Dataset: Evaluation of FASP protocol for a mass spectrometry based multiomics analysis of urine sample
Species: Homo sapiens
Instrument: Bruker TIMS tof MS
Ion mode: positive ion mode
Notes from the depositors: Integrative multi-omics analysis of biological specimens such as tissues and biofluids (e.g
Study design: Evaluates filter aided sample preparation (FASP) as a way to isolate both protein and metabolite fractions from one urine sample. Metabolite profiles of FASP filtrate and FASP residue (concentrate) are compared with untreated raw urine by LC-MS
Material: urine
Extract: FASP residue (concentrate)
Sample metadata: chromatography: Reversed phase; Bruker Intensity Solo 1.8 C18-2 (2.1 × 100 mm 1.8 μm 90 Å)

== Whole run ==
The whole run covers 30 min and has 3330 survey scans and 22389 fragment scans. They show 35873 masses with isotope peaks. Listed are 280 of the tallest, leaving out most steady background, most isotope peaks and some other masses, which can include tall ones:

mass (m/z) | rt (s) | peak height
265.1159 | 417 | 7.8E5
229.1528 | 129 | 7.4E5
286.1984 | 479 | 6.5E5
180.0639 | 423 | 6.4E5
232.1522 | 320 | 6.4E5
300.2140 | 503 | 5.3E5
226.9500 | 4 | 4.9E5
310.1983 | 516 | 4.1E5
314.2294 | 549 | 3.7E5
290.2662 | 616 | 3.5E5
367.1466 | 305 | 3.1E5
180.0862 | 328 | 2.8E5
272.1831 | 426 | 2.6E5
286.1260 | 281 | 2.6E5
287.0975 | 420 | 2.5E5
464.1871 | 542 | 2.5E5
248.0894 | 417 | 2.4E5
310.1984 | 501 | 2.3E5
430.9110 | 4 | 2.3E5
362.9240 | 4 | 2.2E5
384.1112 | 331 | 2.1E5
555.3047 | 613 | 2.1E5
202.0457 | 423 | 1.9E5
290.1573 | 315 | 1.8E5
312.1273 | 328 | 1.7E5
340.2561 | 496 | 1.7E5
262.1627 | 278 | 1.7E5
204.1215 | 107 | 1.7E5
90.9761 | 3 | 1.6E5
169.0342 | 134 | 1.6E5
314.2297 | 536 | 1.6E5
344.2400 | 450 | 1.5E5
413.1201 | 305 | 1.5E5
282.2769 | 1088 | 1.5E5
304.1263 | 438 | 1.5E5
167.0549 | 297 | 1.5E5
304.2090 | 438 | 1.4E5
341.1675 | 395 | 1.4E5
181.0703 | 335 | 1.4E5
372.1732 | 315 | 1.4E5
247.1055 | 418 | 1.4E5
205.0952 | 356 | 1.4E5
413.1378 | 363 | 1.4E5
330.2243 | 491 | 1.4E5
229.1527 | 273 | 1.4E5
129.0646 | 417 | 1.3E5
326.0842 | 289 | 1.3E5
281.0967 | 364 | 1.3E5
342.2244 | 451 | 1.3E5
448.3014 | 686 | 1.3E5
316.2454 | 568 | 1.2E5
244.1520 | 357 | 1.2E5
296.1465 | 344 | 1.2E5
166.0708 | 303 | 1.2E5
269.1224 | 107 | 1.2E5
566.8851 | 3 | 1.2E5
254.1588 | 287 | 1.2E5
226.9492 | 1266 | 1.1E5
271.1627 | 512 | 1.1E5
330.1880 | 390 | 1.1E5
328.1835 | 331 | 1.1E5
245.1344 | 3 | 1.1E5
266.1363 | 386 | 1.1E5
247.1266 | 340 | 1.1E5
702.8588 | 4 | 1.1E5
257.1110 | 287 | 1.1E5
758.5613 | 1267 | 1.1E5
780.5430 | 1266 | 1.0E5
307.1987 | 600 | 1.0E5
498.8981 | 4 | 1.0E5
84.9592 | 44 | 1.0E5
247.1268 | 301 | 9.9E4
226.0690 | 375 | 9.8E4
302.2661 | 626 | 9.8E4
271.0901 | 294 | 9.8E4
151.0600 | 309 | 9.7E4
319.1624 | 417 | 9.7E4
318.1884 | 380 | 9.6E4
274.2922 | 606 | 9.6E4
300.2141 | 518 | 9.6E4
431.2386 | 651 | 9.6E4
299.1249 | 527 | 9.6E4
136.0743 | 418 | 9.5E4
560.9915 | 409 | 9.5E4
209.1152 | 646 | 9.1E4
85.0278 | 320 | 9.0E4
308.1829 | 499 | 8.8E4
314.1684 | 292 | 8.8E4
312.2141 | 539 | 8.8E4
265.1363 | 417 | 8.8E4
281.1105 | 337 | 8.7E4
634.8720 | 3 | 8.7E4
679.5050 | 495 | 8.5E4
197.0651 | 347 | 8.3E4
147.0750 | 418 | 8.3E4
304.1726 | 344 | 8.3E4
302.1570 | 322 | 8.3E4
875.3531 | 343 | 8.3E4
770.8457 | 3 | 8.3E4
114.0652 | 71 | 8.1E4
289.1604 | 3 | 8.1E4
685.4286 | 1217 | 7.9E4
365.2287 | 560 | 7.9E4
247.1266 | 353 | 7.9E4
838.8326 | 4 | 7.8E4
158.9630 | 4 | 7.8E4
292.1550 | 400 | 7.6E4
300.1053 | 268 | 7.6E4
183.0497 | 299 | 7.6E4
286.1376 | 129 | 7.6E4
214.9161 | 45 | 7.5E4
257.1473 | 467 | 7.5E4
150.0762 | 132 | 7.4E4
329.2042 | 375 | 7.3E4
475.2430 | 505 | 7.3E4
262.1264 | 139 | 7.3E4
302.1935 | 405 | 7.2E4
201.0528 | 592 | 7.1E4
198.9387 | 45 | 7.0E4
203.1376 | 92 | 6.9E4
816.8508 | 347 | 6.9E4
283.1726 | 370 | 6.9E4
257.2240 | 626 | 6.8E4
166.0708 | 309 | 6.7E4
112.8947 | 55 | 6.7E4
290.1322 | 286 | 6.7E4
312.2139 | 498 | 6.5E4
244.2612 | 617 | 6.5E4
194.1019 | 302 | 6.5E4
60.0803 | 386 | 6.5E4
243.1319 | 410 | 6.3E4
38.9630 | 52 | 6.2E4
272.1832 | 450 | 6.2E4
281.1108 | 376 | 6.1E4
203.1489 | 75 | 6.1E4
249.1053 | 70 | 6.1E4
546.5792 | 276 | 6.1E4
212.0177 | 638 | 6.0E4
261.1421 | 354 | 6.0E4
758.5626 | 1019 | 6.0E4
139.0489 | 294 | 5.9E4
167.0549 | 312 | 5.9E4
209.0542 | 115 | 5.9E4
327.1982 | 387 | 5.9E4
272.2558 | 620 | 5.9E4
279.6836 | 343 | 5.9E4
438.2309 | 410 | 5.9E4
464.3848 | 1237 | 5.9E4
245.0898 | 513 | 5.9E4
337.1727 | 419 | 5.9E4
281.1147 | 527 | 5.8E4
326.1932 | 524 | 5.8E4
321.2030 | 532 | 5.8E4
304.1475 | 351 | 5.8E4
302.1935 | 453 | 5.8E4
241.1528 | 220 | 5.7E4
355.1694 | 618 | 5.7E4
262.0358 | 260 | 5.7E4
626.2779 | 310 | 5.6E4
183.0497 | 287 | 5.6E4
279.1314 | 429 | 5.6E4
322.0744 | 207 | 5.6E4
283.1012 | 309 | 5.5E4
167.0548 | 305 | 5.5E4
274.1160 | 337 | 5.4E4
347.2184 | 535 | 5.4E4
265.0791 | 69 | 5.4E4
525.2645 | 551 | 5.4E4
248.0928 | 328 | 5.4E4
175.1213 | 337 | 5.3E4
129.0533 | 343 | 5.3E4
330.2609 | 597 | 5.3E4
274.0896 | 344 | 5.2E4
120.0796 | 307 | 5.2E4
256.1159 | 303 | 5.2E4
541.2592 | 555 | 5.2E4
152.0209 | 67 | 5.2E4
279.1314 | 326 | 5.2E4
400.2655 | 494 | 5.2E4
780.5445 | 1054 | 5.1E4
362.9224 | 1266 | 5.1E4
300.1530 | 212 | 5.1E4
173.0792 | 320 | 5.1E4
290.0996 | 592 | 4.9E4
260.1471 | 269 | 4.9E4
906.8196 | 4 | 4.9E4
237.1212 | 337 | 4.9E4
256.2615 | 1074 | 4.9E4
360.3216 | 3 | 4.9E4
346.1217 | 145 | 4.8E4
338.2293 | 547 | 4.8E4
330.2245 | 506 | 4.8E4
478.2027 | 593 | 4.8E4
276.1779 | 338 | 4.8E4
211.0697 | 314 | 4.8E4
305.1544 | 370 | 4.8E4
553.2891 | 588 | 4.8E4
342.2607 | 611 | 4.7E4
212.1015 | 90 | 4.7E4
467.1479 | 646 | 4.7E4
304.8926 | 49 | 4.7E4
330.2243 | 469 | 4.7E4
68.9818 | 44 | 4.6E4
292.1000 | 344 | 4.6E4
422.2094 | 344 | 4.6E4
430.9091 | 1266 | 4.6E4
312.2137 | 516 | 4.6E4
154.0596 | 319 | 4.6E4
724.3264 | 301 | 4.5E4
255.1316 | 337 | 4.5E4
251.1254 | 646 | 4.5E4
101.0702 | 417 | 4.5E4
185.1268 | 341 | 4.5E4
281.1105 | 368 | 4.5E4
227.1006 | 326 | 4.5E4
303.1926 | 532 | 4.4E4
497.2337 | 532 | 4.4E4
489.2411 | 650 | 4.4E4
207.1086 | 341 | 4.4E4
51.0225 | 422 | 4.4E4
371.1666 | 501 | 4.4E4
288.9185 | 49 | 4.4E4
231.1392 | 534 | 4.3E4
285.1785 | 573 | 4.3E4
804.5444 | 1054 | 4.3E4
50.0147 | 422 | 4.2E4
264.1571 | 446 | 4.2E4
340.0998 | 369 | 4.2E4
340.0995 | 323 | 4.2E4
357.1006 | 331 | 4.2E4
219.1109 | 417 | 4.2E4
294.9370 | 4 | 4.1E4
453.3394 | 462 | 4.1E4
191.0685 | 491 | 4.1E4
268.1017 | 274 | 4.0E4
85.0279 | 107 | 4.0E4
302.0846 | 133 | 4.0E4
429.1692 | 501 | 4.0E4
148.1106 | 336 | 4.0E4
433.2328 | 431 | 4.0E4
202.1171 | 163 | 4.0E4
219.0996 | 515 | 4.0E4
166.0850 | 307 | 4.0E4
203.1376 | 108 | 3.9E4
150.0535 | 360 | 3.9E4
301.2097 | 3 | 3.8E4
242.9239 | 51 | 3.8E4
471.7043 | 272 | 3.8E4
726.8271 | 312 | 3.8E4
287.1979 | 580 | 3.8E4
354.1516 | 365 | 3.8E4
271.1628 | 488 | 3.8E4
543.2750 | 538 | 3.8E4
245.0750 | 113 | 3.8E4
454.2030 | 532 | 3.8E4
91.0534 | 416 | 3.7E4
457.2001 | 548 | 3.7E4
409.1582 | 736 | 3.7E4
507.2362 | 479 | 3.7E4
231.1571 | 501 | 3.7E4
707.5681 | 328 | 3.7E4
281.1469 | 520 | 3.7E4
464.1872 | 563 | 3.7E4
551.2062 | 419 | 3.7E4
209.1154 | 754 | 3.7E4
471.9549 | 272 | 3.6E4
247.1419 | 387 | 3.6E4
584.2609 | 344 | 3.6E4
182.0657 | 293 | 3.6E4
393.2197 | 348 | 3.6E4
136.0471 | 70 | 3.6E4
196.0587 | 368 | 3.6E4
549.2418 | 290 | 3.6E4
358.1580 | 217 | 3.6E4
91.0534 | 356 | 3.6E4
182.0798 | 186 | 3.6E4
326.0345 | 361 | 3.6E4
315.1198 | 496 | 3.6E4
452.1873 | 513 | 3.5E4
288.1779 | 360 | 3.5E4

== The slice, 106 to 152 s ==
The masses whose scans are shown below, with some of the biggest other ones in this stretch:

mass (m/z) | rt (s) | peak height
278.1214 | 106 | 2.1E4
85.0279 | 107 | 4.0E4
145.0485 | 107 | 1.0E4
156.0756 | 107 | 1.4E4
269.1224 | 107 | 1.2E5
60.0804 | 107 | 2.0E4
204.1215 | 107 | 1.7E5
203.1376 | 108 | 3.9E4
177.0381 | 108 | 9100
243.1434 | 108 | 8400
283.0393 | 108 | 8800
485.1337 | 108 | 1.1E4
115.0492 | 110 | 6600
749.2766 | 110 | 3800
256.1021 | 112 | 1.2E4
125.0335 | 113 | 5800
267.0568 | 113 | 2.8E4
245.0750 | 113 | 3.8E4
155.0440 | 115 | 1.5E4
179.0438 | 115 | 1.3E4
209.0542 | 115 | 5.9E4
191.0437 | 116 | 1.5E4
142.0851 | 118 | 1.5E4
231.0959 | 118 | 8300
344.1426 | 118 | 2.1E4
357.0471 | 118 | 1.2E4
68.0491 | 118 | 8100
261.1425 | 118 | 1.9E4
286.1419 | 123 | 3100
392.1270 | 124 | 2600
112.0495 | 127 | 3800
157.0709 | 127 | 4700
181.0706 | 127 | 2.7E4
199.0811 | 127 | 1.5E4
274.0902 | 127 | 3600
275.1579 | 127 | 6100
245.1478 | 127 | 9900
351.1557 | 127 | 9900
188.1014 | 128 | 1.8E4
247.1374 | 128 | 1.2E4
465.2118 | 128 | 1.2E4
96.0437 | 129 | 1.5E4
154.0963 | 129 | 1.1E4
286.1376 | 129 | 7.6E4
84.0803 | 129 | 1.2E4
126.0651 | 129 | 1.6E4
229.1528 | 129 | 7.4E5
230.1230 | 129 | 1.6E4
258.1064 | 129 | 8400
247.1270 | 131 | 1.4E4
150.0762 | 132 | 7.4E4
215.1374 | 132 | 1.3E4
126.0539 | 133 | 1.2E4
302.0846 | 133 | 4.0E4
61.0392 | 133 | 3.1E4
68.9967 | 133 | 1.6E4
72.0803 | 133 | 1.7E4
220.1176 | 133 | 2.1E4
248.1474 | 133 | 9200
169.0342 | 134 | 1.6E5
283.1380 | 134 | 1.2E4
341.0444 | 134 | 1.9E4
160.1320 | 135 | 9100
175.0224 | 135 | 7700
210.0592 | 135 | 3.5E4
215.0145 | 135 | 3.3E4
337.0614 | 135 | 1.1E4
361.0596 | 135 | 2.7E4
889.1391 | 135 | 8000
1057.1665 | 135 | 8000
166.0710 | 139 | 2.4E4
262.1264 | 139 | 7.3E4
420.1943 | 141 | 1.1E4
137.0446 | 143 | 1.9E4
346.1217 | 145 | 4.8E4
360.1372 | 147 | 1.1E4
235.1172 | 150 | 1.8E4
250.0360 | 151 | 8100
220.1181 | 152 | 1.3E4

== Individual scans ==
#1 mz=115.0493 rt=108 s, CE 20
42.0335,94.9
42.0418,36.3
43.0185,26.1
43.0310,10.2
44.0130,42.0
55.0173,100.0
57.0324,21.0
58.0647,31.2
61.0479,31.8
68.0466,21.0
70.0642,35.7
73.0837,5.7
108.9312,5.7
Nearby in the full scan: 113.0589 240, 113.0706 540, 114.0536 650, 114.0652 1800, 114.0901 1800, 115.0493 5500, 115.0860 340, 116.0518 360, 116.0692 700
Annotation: Ion formula C4H7N2O2+; adduct and structure open. Estimated probability 0.97.

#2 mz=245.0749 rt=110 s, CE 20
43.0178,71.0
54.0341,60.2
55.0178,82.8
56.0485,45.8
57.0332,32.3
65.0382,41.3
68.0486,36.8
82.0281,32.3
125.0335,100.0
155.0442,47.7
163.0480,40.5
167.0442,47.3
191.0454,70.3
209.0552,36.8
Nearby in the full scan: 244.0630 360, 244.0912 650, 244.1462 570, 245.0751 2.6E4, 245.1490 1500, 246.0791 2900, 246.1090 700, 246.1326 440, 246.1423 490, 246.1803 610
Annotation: Ion C9H13N2O6+, likely [M+H]+ of C9H12N2O6; structure open. Estimated probability 1.00.
Possible structures for C9H12N2O6 [M+H]+ (probability):
- Pseudouridine, O=c1[nH]cc(C2OC(CO)C(O)C2O)c(=O)[nH]1: 0.35
- 5-(3,4,5-trihydroxyoxan-2-yl)-1H-pyrimidine-2,4-dione, O=c1[nH]cc(C2OCC(O)C(O)C2O)c(=O)[nH]1: 0.07
- O=C1C=NC(C2OC(CO)C(O)C2O)C(=O)N1: 0.05
- O=C1N=NC=C1C1OC(CO)C(O)C(O)C1O: 0.04
- O=c1cc(C2OC(CO)C(O)C2O)[nH]c(=O)[nH]1: 0.03
- not listed: 0.46

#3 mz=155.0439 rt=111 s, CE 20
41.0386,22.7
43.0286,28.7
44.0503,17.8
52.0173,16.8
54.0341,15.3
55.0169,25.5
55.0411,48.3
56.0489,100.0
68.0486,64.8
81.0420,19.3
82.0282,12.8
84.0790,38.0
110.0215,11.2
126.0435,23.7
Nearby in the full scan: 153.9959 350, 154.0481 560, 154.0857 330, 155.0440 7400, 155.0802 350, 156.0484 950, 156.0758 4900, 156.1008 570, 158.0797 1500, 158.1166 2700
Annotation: Appears at about the same time as scan 2, which has this ion among its fragments, so it may be a piece formed before the scan. Going by this scan only: Ion formula C6H7N2O3+; adduct and structure open. Estimated probability 0.93.

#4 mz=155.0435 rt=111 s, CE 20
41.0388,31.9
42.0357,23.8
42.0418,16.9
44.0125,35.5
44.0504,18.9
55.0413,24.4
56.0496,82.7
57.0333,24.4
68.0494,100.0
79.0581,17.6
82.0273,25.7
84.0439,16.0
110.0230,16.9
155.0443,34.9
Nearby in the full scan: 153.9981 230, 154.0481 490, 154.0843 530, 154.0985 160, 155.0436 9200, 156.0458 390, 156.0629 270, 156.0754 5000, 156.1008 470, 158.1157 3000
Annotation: Elutes with scan 2, whose fragments include this mass, so it may be a piece formed before the scan. From this scan alone: Best ion formula, uncertain: C6H7N2O3+. Estimated probability 0.80.

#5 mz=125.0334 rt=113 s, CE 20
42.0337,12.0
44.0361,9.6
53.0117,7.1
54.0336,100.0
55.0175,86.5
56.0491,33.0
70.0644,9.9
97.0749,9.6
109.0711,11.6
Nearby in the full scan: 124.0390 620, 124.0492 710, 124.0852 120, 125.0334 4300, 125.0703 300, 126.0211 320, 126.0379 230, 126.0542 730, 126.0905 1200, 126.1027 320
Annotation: Elutes with scan 2, which has this ion among its fragments, so it may be a piece formed before the scan. Without that clue: Ion formula C5H5N2O2+; adduct and structure open. Estimated probability 0.99.

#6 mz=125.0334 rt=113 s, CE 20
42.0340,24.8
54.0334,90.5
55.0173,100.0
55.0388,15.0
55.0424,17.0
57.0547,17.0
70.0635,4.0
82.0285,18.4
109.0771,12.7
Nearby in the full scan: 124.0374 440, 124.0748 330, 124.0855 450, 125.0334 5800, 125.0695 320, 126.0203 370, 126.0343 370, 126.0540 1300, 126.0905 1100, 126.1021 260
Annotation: Appears at about the same time as scan 2, which has this ion among its fragments, so it may be a piece broken off in the ion source. Without that clue: Ion formula C5H5N2O2+; adduct and structure open. Estimated probability 0.99.

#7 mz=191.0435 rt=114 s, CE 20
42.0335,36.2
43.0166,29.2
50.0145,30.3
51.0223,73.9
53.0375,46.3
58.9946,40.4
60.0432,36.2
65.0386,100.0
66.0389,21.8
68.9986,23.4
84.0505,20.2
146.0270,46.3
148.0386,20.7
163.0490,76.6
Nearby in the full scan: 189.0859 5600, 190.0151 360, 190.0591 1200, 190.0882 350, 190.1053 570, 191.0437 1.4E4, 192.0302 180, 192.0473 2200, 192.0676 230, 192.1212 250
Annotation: Best ion formula, uncertain: C9H7N2O3+. Estimated probability 0.54.

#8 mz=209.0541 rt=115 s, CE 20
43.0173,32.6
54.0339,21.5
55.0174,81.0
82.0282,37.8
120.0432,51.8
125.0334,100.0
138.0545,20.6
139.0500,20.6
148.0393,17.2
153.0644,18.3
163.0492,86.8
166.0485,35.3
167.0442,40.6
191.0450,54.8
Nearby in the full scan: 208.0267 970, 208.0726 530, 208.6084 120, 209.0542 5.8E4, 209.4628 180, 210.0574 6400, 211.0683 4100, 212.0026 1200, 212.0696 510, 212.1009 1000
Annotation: Comes out with scan 2, and together they fit one molecule, C9H12N2O6, as [M+H]+ there and [M+H-2H2O]+ here. So this ion is probably C9H9N2O4+.

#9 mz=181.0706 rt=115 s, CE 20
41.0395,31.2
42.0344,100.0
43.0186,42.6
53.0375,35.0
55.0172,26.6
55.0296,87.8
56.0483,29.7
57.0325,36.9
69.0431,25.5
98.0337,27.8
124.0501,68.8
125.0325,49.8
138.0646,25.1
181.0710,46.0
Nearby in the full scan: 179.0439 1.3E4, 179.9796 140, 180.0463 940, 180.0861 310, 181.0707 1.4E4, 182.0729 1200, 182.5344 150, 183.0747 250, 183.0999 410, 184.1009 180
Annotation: Ion formula C7H9N4O2+; adduct and structure open. Estimated probability 0.96.
Possible structures for C7H8N4O2 [M+H]+ (probability):
- Paraxanthine, Cn1c(O)nc2ncn(C)c2c1=O: 0.19
- Theobromine, Cn1cnc2c1c(=O)[nH]c(=O)n2C: 0.04
- not listed: 0.77

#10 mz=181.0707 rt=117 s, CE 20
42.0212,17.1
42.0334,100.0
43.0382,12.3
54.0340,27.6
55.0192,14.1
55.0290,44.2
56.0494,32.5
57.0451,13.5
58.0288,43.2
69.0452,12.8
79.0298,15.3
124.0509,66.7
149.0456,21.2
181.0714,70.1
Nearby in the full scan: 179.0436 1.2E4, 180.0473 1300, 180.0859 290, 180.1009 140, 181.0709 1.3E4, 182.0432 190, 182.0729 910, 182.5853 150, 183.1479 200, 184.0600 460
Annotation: Ion C7H9N4O2+, likely [M+H]+ of C7H8N4O2; structure open. Estimated probability 0.90.
Possible structures for C7H8N4O2 [M+H]+ (probability):
- Paraxanthine, Cn1c(O)nc2ncn(C)c2c1=O: 0.20
- Theophylline, Cn1c(=O)c2[nH]cnc2n(C)c1=O: 0.05
- not listed: 0.75

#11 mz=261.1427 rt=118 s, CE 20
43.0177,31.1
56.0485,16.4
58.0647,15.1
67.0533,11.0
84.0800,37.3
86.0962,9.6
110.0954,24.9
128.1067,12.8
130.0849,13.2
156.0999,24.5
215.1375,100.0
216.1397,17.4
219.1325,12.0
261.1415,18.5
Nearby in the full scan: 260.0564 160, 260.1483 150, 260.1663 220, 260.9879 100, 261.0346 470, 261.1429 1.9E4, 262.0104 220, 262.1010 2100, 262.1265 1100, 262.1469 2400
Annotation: Ion C11H21N2O5+, likely [M+H]+ of C11H20N2O5; structure open. Estimated probability 0.97.
Possible structures for C11H20N2O5 [M+H]+ (probability):
- CC(=O)NC(CCCCNC(C)C(=O)O)C(=O)O: 0.18
- not listed: 0.82

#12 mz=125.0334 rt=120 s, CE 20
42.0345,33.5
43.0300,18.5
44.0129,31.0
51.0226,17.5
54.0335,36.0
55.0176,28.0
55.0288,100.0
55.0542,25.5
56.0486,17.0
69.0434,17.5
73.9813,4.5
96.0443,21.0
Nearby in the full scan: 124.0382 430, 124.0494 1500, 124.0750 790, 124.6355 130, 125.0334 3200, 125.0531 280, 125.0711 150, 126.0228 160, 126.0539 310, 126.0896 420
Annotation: Comes out with scan 2, which has this ion among its fragments, so it may be a piece formed before the scan. Going by this scan only: Ion formula C5H5N2O2+; adduct and structure open. Estimated probability 0.93.

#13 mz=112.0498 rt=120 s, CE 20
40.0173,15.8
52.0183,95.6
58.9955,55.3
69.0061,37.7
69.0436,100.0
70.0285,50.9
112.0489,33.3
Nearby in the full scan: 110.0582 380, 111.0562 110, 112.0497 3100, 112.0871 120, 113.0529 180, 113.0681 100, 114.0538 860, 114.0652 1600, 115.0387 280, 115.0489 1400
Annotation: [M+H]+ of C4H5N3O; best candidate, uncertain: Cytosine, N=c1ccnc(O)[nH]1. Estimated probability 0.59. Likely class: Diazines. This scan alone may not settle the call.
Possible structures for C4H5N3O [M+H]+ (probability):
- Cytosine, N=c1ccnc(O)[nH]1: 0.59
- 1-hydroxypyrimidin-4-imine, N=c1ccn(O)cn1: 0.08
- not listed: 0.33

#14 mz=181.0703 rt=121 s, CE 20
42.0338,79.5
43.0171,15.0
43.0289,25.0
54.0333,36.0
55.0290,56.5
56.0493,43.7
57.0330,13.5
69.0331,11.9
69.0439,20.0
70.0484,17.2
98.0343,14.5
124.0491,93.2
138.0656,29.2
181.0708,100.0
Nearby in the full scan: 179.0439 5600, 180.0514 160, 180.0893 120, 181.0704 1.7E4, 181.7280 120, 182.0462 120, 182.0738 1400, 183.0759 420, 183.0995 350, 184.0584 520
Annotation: Ion C7H9N4O2+, likely [M+H]+ of C7H8N4O2; structure open. Estimated probability 0.95.

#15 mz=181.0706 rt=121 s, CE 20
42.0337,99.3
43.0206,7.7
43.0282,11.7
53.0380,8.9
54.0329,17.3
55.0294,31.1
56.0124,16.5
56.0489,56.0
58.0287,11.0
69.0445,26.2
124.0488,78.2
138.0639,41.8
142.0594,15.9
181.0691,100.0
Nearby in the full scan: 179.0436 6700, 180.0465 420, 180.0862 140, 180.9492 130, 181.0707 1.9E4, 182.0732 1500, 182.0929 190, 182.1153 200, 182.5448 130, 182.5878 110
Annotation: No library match. No confident formula. By mass alone: 69.0445 C3H5N2+, 56.0489 C3H6N+, 56.0124 C2H2NO+, 54.0329 C3H4N+, 42.0337 C2H4N+.

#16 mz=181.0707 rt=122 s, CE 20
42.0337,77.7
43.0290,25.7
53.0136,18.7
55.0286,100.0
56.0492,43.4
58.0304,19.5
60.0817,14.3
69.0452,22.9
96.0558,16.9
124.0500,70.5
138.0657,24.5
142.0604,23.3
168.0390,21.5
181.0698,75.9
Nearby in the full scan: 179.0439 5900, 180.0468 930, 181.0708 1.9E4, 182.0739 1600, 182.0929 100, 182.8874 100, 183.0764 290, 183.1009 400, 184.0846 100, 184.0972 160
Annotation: Ion formula C7H9N4O2+; adduct and structure open. Estimated probability 1.00. Likely class: Imidazopyrimidines.

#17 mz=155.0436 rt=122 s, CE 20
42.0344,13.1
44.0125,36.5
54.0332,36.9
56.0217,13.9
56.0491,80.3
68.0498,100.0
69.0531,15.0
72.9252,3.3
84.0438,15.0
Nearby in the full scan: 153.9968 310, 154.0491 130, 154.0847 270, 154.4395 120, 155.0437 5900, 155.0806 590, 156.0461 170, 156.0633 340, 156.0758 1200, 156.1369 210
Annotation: This mass peaks at the same time as that of scan 2, which has this ion among its fragments, so it may be a piece formed before the scan. Going by this scan only: Ion C6H7N2O3+, likely [M+H]+ of C6H6N2O3; structure open. Estimated probability 0.77.
Possible structures for C6H6N2O3 [M+H]+ (probability):
- Acipimox, Cc1cnc(C(=O)O)c[n+]1[O-]: 0.28
- not listed: 0.72

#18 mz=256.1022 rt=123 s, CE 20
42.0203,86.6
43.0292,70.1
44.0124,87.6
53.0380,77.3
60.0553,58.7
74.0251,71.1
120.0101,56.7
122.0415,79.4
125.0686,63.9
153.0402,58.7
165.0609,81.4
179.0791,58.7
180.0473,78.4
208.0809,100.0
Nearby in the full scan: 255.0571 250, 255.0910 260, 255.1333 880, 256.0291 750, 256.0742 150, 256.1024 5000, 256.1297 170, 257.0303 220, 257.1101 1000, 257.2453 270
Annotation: Tentatively 7,8-Dihydroneopterin, N=c1nc(O)c2c([nH]1)NCC(C(O)C(O)CO)=N2 or a related isomer (C9H13N5O4, [M+H]+). This scan alone may not settle the call. Estimated probability 0.66.
Possible structures for C9H13N5O4 [M+H]+ (probability):
- 7,8-Dihydroneopterin, N=c1nc(O)c2c([nH]1)NCC(C(O)C(O)CO)=N2: 0.39
- Nc1nc2c(c(=O)[nH]1)NCC(C(O)C(O)CO)=N2: 0.17
- 2-amino-8-(2,3,4-trihydroxybutyl)-1,7-dihydropurin-6-one, Nc1nc2nc(CC(O)C(O)CO)[nH]c2c(=O)[nH]1: 0.06
- Nc1nc2c(c(=O)[nH]1)NC1C(N2)OCC(O)C1O: 0.03
- not listed: 0.35

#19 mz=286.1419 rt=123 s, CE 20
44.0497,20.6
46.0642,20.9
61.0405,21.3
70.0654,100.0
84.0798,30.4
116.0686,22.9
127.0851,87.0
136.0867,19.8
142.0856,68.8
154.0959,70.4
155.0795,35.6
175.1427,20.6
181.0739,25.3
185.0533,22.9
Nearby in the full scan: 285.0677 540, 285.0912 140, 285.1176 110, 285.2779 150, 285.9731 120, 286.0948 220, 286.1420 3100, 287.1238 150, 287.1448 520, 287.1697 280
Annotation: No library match. No confident formula. By mass alone: 154.0959 C7H12N3O+, 142.0856 C7H12NO2+, 84.0798 C5H10N+, 44.0497 C2H6N+.

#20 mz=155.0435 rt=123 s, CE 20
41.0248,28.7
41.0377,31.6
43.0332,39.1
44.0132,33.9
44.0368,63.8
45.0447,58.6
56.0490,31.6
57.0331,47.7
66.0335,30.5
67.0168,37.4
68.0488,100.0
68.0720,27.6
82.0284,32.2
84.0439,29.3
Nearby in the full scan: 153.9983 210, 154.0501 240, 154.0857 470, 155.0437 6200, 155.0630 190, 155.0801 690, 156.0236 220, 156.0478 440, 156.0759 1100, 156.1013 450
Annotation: This mass peaks at the same time as that of scan 2, whose fragments include this mass, so it may be a piece broken off in the ion source. Without that clue: [M+H]+ of C6H6N2O3; best candidate, uncertain: Acipimox, Cc1cnc(C(=O)O)c[n+]1[O-]. Estimated probability 0.57.
Possible structures for C6H6N2O3 [M+H]+ (probability):
- Acipimox, Cc1cnc(C(=O)O)c[n+]1[O-]: 0.57
- not listed: 0.43

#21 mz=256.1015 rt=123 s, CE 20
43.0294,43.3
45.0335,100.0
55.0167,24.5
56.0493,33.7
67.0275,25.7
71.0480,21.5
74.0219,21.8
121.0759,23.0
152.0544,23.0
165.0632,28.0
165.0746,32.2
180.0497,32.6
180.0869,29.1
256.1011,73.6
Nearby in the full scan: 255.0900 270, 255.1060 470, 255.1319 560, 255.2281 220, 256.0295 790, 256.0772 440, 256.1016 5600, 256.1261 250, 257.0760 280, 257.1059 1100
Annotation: Best ion formula, uncertain: C9H14N5O4+. Estimated probability 0.66.
Possible structures for C9H13N5O4 [M+H]+ (probability):
- ganciclovir, Nc1nc2c(ncn2COC(CO)CO)c(=O)[nH]1: 0.24
- Nc1nc2c(c(=O)[nH]1)NCC(C(O)C(O)CO)=N2: 0.11
- 2-amino-9-(2,3-dihydroxypropoxymethyl)-1H-purin-6-one, Nc1nc2c(ncn2COCC(O)CO)c(=O)[nH]1: 0.05
- 2-amino-9-(1,4-dihydroxybutan-2-yloxy)-1H-purin-6-one, Nc1nc2c(ncn2OC(CO)CCO)c(=O)[nH]1: 0.03
- not listed: 0.57

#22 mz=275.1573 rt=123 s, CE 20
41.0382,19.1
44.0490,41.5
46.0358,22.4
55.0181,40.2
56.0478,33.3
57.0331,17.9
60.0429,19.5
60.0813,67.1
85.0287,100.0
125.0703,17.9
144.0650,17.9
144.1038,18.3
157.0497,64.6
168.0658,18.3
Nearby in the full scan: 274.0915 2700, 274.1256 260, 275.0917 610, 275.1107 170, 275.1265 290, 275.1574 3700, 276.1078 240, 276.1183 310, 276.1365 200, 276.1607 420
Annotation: Best ion formula, uncertain: C12H23N2O5+. Estimated probability 0.57.

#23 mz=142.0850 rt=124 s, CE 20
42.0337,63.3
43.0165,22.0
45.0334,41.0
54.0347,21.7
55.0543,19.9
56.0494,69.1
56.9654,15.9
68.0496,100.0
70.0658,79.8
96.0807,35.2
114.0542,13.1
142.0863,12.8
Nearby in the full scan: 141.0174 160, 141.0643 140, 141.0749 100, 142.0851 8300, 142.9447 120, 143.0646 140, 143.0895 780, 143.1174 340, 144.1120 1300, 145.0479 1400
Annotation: Ion formula C7H12NO2+; adduct and structure open. Possibly formed in the source. Estimated probability 0.99.

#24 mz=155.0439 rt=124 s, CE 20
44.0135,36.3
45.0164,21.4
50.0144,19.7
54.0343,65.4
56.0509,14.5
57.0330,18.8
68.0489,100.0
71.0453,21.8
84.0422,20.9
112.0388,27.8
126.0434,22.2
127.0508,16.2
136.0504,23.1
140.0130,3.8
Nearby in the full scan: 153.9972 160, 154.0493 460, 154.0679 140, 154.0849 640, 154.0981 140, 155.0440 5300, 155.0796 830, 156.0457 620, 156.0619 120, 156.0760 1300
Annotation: This mass peaks at the same time as that of scan 2, whose fragments include this mass, so it may be a piece formed before the scan. Without that clue: Best ion formula, uncertain: C6H7N2O3+. Estimated probability 0.71.
Possible structures for C6H6N2O3 [M+H]+ (probability):
- Acipimox, Cc1cnc(C(=O)O)c[n+]1[O-]: 0.30
- not listed: 0.70

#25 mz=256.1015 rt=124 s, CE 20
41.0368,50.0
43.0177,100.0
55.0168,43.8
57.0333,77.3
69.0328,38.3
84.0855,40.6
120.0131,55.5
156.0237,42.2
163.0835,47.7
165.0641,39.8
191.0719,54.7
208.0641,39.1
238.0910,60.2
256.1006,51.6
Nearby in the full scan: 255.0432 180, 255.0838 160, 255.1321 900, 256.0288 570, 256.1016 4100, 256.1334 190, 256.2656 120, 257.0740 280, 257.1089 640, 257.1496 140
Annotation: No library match. No confident formula. Neutral losses: H2O to 238.0910. By mass alone: 57.0333 C3H5O+, 43.0177 C2H3O+.

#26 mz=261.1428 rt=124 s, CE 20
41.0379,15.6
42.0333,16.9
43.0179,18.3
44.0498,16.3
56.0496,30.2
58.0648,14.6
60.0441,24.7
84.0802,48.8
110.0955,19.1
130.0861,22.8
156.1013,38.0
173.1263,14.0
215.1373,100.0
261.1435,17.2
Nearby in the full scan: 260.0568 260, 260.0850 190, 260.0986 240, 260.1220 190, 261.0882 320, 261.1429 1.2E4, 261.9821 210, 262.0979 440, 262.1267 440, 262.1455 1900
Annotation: Ion C11H21N2O5+, likely [M+H]+ of C11H20N2O5; structure open. Estimated probability 0.95. Likely class: Carboxylic acids and derivatives.
Possible structures for C11H20N2O5 [M+H]+ (probability):
- CC(=O)NC(CCCCNC(C)C(=O)O)C(=O)O: 0.15
- not listed: 0.85

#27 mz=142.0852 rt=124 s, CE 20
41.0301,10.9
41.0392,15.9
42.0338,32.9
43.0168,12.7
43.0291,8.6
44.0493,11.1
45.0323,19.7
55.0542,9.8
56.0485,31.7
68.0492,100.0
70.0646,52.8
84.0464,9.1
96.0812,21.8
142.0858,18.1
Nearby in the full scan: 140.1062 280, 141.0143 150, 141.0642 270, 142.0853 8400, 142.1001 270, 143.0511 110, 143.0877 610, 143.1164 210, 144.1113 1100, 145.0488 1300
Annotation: Ion formula C7H12NO2+; adduct and structure open. Possibly formed in the source. Estimated probability 0.99.

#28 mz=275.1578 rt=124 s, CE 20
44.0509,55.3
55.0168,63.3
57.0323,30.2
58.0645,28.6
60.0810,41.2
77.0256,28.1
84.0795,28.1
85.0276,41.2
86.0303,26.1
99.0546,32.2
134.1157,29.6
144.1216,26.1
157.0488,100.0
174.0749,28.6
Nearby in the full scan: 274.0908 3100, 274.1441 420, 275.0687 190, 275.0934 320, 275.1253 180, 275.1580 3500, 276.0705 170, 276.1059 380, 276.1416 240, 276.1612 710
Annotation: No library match. No confident formula. By mass alone: 174.0749 C7H12NO4+, 157.0488 C7H9O4+, 99.0546 C4H7N2O+, 85.0276 C4H5O2+, 58.0645 C3H8N+.

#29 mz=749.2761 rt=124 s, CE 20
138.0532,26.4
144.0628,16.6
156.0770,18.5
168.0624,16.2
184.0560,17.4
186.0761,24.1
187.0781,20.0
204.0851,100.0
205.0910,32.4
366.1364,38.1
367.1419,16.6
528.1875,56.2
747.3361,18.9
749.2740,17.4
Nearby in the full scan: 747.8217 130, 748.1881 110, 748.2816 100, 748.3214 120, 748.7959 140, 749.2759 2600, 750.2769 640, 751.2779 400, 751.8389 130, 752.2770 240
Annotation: Ion C28H49N2O21+, likely [M+H]+ of C28H48N2O21; structure open. Estimated probability 0.82. Likely class: Organooxygen compounds.
Possible structures for C28H48N2O21 [M+H]+ (probability):
- beta-Galp-(1->3)-[beta-Galp-(1->4)-GlcpNAc-(1->6)]-GalpNAc, CC(=O)NC1C(OCC2OC(O)C(NC(C)=O)C(OC3OC(CO)C(O)C(O)C3O)C2O)OC(CO)C(OC2OC(CO)C(O)C(O)C2O)C1O: 0.06
- CC(=O)NC1C(OCC2OC(OC3C(O)C(CO)OC(O)C3NC(C)=O)C(O)C(O)C2O)OC(CO)C(OC2OC(CO)C(O)C(O)C2O)C1O: 0.05
- Glycan Man2a, CC(=O)NC1C(O)OC(CO)C(OC2OC(CO)C(OC3OC(COC4OC(CO)C(O)C(O)C4O)C(O)C(O)C3O)C(O)C2NC(C)=O)C1O: 0.04
- not listed: 0.85

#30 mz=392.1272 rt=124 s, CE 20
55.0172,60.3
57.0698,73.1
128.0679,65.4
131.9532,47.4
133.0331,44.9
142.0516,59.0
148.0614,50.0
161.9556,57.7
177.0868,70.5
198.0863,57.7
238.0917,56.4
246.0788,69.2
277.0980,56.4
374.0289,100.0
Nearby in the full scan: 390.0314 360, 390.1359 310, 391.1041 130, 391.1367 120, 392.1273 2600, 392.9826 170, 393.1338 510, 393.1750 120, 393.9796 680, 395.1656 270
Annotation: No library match. No confident formula. By mass alone: 57.0698 C4H9+, 55.0172 C3H3O+.

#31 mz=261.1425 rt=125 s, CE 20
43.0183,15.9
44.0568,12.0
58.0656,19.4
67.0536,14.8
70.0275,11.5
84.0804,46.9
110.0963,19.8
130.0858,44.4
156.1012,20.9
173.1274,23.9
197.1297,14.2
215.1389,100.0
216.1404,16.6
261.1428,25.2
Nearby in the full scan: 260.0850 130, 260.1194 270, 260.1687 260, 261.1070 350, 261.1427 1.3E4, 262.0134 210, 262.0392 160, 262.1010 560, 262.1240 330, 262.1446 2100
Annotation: Best ion formula, uncertain: C11H21N2O5+. Estimated probability 0.87.
Possible structures for C11H20N2O5 [M+H]+ (probability):
- CC(=O)NC(CCCCNC(C)C(=O)O)C(=O)O: 0.13
- not listed: 0.87

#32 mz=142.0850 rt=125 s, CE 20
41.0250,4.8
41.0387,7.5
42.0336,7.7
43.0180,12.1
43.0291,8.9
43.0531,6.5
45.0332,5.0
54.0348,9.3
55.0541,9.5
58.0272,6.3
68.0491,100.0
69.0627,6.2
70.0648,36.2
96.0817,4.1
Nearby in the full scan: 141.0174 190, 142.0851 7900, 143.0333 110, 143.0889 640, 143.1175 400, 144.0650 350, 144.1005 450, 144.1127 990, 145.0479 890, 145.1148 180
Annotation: Ion formula C7H12NO2+; adduct and structure open. Possibly formed in the source. Estimated probability 0.99.

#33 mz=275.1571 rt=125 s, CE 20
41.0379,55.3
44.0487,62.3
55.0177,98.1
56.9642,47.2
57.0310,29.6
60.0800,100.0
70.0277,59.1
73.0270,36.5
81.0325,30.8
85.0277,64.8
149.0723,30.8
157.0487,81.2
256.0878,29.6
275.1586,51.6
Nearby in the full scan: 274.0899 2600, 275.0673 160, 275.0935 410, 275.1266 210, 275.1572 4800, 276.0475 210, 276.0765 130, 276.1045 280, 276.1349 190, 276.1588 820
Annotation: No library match. No confident formula. By mass alone: 70.0277 C3H4NO+, 60.0800 C3H10N+, 55.0177 C3H3O+, 44.0487 C2H6N+, 41.0379 C3H5+.

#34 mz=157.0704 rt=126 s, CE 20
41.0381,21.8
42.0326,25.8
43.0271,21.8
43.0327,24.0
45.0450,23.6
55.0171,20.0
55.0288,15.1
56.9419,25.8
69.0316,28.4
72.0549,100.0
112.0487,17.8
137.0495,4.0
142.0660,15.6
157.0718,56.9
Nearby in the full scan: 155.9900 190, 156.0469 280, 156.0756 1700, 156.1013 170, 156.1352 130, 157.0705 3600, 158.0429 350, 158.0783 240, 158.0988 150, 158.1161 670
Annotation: Best ion formula, uncertain: C5H9N4O2+. Possibly formed in the source. Estimated probability 0.79.

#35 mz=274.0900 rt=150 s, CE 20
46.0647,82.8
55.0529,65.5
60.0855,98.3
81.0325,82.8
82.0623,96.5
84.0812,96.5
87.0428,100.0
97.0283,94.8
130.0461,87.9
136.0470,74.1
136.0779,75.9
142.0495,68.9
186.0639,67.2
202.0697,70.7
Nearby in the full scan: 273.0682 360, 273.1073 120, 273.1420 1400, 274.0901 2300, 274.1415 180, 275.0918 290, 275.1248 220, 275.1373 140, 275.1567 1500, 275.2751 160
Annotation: Best ion formula, uncertain: C11H16NO7+. This scan alone may not settle the call.

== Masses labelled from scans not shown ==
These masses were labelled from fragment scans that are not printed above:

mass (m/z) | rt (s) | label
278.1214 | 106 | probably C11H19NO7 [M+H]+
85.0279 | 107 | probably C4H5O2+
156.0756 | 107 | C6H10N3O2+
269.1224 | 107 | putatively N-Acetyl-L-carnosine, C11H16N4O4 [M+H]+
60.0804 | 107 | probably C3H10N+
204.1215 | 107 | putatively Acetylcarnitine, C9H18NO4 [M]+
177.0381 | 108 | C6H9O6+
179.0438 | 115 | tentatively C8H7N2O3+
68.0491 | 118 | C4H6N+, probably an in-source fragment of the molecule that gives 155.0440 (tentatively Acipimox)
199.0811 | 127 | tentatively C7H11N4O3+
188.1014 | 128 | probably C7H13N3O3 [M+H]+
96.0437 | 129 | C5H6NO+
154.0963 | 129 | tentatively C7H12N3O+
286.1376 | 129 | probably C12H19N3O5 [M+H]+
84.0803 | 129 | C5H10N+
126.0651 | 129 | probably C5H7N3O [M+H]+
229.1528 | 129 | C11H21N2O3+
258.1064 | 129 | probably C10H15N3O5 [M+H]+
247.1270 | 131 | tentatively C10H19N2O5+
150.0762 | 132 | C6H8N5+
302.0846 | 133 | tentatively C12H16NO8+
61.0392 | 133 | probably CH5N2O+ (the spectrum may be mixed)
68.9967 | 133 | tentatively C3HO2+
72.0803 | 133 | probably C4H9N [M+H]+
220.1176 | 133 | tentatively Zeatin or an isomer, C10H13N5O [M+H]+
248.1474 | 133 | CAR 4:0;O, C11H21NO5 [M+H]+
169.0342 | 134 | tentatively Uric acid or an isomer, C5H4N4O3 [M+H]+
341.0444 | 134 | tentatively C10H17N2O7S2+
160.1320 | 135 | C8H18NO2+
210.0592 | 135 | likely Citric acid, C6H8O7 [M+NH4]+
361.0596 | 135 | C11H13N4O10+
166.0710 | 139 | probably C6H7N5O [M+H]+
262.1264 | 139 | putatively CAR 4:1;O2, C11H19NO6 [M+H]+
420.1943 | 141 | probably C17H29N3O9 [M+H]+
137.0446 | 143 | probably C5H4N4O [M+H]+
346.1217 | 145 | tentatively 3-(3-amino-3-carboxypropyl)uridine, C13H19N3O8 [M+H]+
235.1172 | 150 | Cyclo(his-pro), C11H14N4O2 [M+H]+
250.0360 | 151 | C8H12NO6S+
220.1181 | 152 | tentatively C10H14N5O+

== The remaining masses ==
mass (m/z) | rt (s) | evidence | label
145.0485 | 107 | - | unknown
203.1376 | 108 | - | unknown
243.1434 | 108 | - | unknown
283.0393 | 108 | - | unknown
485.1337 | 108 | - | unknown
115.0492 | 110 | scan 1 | C4H7N2O2+
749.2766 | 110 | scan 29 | probably C28H48N2O21 [M+H]+
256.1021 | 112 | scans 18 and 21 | tentatively 7,8-Dihydroneopterin or an isomer, C9H13N5O4 [M+H]+
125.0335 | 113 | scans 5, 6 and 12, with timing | C5H5N2O2+, probably an in-source fragment of the molecule that gives 245.0750 (C9H12N2O6)
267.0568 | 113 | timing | probably [M+Na]+ of the molecule that gives 245.0750 (C9H12N2O6)
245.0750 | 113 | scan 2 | probably C9H12N2O6 [M+H]+
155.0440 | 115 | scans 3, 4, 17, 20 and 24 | tentatively Acipimox, C6H6N2O3 [M+H]+
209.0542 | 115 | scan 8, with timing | probably [M+H-2H2O]+ of the molecule that gives 245.0750 (C9H12N2O6)
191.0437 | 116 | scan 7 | tentatively C9H7N2O3+
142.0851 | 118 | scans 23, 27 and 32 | C7H12NO2+
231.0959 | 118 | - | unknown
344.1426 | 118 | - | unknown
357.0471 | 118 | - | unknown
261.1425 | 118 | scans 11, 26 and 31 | probably C11H20N2O5 [M+H]+
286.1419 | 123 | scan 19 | unknown
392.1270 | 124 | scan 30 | unknown
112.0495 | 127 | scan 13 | tentatively Cytosine, C4H5N3O [M+H]+
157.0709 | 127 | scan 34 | tentatively C5H9N4O2+
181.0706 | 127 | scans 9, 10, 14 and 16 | probably C7H8N4O2 [M+H]+
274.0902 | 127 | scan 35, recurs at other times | tentatively C11H16NO7+ (perhaps background, or a peak's tail)
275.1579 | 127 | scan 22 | tentatively C12H23N2O5+
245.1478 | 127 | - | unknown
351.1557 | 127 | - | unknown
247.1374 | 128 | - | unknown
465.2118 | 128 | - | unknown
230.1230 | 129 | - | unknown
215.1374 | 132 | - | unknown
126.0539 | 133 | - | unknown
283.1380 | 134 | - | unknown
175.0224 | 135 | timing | probably [M+H-H2O]+ of the molecule that gives 210.0592 (likely Citric acid)
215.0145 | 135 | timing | probably [M+Na]+ of the molecule that gives 210.0592 (likely Citric acid)
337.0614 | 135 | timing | probably [2M+H]+ of the molecule that gives 169.0342 (tentatively Uric acid or an isomer)
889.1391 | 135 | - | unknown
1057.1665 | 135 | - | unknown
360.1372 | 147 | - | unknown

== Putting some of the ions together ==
- At 113 s, 4 masses probably come from one molecule, C9H12N2O6: 245.0750 [M+H]+, 267.0568 [M+Na]+, 209.0542 [M+H-2H2O]+ and 125.0335 fragment.
- At 115 s, 2 masses probably come from one molecule, tentatively Acipimox (C6H6N2O3): 155.0440 [M+H]+ and 68.0491 fragment.
- At 134 s, 2 masses probably come from one molecule, tentatively Uric acid or an isomer (C5H4N4O3): 169.0342 [M+H]+ and 337.0614 [2M+H]+.
- At 135 s, 3 masses probably come from one molecule, likely Citric acid (C6H8O7): 210.0592 [M+NH4]+, 215.0145 [M+Na]+ and 175.0224 [M+H-H2O]+.